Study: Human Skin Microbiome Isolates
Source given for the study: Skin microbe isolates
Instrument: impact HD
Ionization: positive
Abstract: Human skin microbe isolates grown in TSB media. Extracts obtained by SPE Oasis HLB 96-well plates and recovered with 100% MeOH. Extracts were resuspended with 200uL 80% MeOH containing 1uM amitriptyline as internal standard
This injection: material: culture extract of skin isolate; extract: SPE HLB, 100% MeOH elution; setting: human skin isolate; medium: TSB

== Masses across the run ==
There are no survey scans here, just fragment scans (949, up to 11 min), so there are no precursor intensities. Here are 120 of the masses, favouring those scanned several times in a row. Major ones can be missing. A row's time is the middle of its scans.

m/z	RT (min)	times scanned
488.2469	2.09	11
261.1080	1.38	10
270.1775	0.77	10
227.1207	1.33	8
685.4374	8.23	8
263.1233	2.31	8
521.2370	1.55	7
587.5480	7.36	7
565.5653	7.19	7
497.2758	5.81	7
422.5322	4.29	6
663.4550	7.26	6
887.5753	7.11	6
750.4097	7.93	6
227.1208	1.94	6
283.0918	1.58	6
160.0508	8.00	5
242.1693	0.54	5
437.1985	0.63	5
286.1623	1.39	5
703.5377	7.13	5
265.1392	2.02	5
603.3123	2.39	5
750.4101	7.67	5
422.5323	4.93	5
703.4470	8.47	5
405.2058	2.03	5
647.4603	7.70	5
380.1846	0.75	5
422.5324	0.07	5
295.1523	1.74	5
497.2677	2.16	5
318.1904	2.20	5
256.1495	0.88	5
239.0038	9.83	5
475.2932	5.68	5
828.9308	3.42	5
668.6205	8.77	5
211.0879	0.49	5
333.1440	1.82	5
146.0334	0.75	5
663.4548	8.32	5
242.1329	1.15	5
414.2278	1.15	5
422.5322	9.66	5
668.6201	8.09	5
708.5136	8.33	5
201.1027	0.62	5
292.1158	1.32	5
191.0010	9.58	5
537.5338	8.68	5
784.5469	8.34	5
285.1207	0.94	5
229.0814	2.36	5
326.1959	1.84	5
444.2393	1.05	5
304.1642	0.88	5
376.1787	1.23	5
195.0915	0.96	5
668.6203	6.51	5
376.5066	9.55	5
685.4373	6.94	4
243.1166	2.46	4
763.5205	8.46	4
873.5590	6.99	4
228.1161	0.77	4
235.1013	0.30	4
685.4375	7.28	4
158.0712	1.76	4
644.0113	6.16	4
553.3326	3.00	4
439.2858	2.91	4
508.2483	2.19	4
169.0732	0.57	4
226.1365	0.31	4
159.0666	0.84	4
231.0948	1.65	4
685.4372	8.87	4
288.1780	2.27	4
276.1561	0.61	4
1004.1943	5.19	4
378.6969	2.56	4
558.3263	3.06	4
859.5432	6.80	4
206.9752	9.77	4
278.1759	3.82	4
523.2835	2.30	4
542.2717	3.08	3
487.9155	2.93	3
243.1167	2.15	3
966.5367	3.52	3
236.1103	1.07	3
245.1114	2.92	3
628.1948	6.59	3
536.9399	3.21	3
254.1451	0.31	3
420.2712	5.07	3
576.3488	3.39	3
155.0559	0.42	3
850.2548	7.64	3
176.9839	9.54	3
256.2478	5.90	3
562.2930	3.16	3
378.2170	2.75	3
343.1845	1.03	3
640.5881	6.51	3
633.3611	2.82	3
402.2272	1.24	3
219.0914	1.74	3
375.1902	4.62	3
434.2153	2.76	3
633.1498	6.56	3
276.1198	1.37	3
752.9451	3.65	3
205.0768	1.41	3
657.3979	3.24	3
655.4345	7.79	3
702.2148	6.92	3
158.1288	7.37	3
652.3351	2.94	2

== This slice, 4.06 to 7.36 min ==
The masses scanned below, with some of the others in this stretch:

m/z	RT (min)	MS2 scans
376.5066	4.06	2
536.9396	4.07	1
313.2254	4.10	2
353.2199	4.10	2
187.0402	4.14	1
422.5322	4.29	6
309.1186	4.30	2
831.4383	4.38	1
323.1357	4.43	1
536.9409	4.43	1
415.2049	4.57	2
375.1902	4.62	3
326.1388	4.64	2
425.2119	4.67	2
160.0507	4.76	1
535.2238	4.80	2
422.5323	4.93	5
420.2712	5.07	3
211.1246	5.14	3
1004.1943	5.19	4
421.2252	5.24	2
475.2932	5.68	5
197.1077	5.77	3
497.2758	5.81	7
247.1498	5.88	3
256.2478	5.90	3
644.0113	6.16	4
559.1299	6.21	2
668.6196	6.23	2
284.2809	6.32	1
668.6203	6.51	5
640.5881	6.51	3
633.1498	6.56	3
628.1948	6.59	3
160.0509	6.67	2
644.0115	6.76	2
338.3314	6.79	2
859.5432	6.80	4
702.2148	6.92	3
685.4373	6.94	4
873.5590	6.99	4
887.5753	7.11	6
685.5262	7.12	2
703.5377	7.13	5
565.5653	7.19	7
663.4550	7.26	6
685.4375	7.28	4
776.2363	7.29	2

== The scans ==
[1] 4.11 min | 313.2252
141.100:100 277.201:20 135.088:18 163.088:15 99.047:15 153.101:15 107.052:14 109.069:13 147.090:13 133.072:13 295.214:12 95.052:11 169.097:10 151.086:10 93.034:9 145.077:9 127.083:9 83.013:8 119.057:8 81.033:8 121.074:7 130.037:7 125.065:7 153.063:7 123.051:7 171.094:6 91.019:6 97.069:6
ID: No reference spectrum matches. No confident formula. Precursor loses H2O to 295.214. Low-mass fragments fit 169.097 C8H13N2O2+, 83.013 C4H3O2+, 81.033 C5H5O+.

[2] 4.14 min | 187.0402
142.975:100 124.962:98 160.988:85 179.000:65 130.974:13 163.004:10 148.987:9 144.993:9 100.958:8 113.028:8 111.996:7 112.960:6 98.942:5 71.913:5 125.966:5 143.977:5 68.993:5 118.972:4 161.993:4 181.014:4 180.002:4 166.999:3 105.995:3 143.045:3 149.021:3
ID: Likely inorganic or metal-containing ion. (p = 0.80)

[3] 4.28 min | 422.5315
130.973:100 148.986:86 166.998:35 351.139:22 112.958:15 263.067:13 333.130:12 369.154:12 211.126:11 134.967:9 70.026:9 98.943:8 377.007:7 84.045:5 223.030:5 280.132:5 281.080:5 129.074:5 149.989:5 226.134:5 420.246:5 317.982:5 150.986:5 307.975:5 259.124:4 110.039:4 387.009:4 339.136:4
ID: Likely inorganic or metal-containing ion. A better scan would help confirm this. (p = 0.78)

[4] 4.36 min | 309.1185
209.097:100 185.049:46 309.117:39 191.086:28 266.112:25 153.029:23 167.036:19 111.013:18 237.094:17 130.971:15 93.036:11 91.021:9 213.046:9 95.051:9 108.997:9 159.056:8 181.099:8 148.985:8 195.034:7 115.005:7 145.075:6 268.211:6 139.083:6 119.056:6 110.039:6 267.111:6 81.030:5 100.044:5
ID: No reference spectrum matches. No confident formula. Precursor loses HNCO to 266.112. Low-mass fragments fit 153.029 C6H5N2O3+.

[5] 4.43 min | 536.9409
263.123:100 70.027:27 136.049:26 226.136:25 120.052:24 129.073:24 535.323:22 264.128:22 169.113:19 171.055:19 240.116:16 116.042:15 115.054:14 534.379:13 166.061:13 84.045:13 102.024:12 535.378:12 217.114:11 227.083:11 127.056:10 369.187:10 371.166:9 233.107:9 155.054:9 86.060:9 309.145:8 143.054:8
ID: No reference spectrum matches. No confident formula. Low-mass fragments fit 166.061 C7H8N3O2+, 115.054 C9H7+, 86.060 C4H8NO+, 84.045 C4H6NO+.

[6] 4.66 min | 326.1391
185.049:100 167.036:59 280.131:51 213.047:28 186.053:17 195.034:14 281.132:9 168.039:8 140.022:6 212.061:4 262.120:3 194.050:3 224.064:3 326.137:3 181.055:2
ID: Likely formula C19H19NO4 ([M+H]+, ion C19H20NO4+).

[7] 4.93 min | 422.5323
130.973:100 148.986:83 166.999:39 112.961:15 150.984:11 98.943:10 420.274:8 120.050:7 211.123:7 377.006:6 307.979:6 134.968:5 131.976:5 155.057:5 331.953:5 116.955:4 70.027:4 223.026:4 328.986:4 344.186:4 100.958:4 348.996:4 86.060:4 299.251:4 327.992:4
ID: Likely inorganic or metal-containing ion. (p = 0.80)

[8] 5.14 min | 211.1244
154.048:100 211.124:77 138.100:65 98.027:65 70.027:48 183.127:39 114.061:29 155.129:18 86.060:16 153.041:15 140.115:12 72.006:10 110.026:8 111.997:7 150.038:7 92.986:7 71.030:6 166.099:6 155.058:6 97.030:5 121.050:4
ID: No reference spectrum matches. No confident formula.

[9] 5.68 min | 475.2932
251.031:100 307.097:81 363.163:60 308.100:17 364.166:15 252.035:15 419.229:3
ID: Ion formula probably C26H35N8O+. This ion alone may not settle the call. Some main peaks are unassigned, so the spectrum may be mixed.

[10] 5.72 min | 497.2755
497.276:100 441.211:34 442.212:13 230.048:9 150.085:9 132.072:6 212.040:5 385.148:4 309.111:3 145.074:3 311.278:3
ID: Ion formula probably C26H34N8NaO+. A better scan would help confirm this. (p = 0.78).
Annotated peaks:
  497.276 precursor
  441.211 C22H26N8NaO+
  385.148 C18H18N8NaO+
  309.111 C18H14N4Na+
  145.074 C7H10N2Na+

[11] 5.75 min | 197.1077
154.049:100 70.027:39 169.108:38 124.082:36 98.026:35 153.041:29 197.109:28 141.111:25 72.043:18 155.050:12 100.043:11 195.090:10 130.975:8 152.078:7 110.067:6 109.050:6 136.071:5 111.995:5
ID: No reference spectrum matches. No confident formula.

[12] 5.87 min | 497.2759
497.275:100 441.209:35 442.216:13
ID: Ion formula probably C27H37N4O5+. A better scan would help confirm this.

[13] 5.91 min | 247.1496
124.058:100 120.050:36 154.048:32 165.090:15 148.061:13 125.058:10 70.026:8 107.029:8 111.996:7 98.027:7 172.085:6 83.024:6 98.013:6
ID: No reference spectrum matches. No confident formula.

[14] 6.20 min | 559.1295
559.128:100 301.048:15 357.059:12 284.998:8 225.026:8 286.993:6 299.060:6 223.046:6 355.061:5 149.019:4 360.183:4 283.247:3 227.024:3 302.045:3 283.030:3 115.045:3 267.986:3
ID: Ion formula probably C26H25ClN6NaO3S+. A better scan would help confirm this. (p = 0.69).
Possible structures for C26H25ClN6O3S [M+Na]+ (probability):
  N#CCCN(C1CCCC1)S(=O)(=O)c1ccc(Nc2ncc3c(n2)-c2ccc(Cl)cc2NC(=O)C3)cc1 8%
  [C-]#[N+]CCN(C1CCCC1)S(=O)(=O)c1ccc(Nc2ncc3c(n2)-c2ccc(Cl)cc2NC(=O)C3)cc1 3%
  not listed 89%
Annotated peaks:
  559.128 precursor
  360.183 C21H22N5O+

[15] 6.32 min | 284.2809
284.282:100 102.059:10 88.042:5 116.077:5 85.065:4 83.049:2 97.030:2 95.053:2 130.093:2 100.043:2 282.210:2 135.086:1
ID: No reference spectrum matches. No confident formula. Low-mass fragments fit 83.049 C5H7O+.

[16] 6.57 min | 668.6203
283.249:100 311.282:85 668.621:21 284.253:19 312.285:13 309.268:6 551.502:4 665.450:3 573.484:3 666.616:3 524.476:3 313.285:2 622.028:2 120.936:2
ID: Ion formula probably C41H82NO5+. A better scan would help confirm this.

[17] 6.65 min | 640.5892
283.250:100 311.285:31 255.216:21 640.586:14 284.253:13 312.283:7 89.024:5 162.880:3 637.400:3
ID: Ion formula probably C39H78NO5+.

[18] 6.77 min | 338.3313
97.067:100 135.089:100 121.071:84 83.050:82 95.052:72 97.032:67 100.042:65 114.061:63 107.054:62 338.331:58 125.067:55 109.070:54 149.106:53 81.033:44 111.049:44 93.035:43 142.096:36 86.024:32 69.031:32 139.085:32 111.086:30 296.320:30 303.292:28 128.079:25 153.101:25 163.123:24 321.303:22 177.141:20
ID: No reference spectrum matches. No confident formula. Precursor loses NH3 to 321.303, C2H2O to 296.320. Low-mass fragments fit 86.024 C3H4NO2+, 83.050 C5H7O+, 81.033 C5H5O+.

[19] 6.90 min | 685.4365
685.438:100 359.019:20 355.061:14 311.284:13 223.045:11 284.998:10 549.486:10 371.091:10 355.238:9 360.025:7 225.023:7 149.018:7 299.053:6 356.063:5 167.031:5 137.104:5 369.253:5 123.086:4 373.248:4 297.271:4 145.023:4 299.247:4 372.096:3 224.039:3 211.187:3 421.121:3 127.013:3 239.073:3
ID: The ion is C42H63NaO4P+. This ion alone may not settle the call.

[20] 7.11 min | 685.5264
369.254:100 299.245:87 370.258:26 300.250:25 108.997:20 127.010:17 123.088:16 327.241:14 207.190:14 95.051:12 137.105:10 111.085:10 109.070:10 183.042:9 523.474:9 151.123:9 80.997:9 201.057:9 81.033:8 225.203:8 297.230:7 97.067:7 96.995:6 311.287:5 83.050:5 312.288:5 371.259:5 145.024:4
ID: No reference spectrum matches. No confident formula. Low-mass fragments fit 151.123 C9H15N2+, 81.033 C5H5O+.

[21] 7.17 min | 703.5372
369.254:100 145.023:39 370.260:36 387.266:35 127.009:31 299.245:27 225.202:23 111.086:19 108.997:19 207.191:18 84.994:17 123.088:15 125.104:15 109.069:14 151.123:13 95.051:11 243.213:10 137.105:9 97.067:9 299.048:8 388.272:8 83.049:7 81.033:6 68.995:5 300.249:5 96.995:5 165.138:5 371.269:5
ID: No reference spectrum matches. No confident formula. Low-mass fragments fit 151.123 C9H15N2+, 83.049 C5H7O+, 81.033 C5H5O+.

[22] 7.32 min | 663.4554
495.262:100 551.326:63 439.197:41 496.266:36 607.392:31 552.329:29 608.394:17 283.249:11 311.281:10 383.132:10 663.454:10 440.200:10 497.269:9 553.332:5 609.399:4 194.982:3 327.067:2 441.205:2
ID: The ion is C42H64O4P+. A better scan would help confirm this.

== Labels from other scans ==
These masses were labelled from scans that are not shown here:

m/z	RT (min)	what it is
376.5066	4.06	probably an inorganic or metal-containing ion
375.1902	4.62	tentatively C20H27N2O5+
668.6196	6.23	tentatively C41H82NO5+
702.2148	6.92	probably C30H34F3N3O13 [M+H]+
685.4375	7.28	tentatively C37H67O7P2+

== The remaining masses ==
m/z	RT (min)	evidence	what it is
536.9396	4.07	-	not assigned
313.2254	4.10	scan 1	not assigned
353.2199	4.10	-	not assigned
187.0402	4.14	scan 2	probably an inorganic or metal-containing ion
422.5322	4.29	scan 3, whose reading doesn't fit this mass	not assigned
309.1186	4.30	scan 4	not assigned
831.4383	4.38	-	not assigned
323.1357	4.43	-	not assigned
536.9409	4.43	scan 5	not assigned
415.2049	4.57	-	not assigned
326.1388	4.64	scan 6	probably C19H19NO4 [M+H]+
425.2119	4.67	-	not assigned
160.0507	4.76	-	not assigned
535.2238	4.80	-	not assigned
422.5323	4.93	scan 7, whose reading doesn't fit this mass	not assigned
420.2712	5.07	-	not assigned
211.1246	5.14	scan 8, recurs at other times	not assigned (perhaps background, or a peak's tail)
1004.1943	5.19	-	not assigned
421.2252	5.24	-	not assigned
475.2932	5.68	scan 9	tentatively C26H35N8O+ (the spectrum may be mixed)
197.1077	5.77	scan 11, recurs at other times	not assigned (perhaps background, or a peak's tail)
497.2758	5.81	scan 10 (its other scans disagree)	tentatively C26H34N8NaO+
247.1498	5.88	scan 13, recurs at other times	not assigned (perhaps background, or a peak's tail)
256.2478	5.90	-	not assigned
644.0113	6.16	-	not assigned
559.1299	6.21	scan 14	tentatively C26H25ClN6NaO3S+
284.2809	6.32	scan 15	not assigned
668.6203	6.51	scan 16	tentatively C41H82NO5+
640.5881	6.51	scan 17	tentatively C39H78NO5+
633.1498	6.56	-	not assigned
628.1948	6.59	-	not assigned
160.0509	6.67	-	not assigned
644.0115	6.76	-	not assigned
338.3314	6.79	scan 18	not assigned
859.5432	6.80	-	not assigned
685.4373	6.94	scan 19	probably C42H63NaO4P+
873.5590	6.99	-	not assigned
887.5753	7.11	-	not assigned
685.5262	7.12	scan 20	not assigned
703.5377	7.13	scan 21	not assigned
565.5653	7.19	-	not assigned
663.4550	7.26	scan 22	probably C42H64O4P+
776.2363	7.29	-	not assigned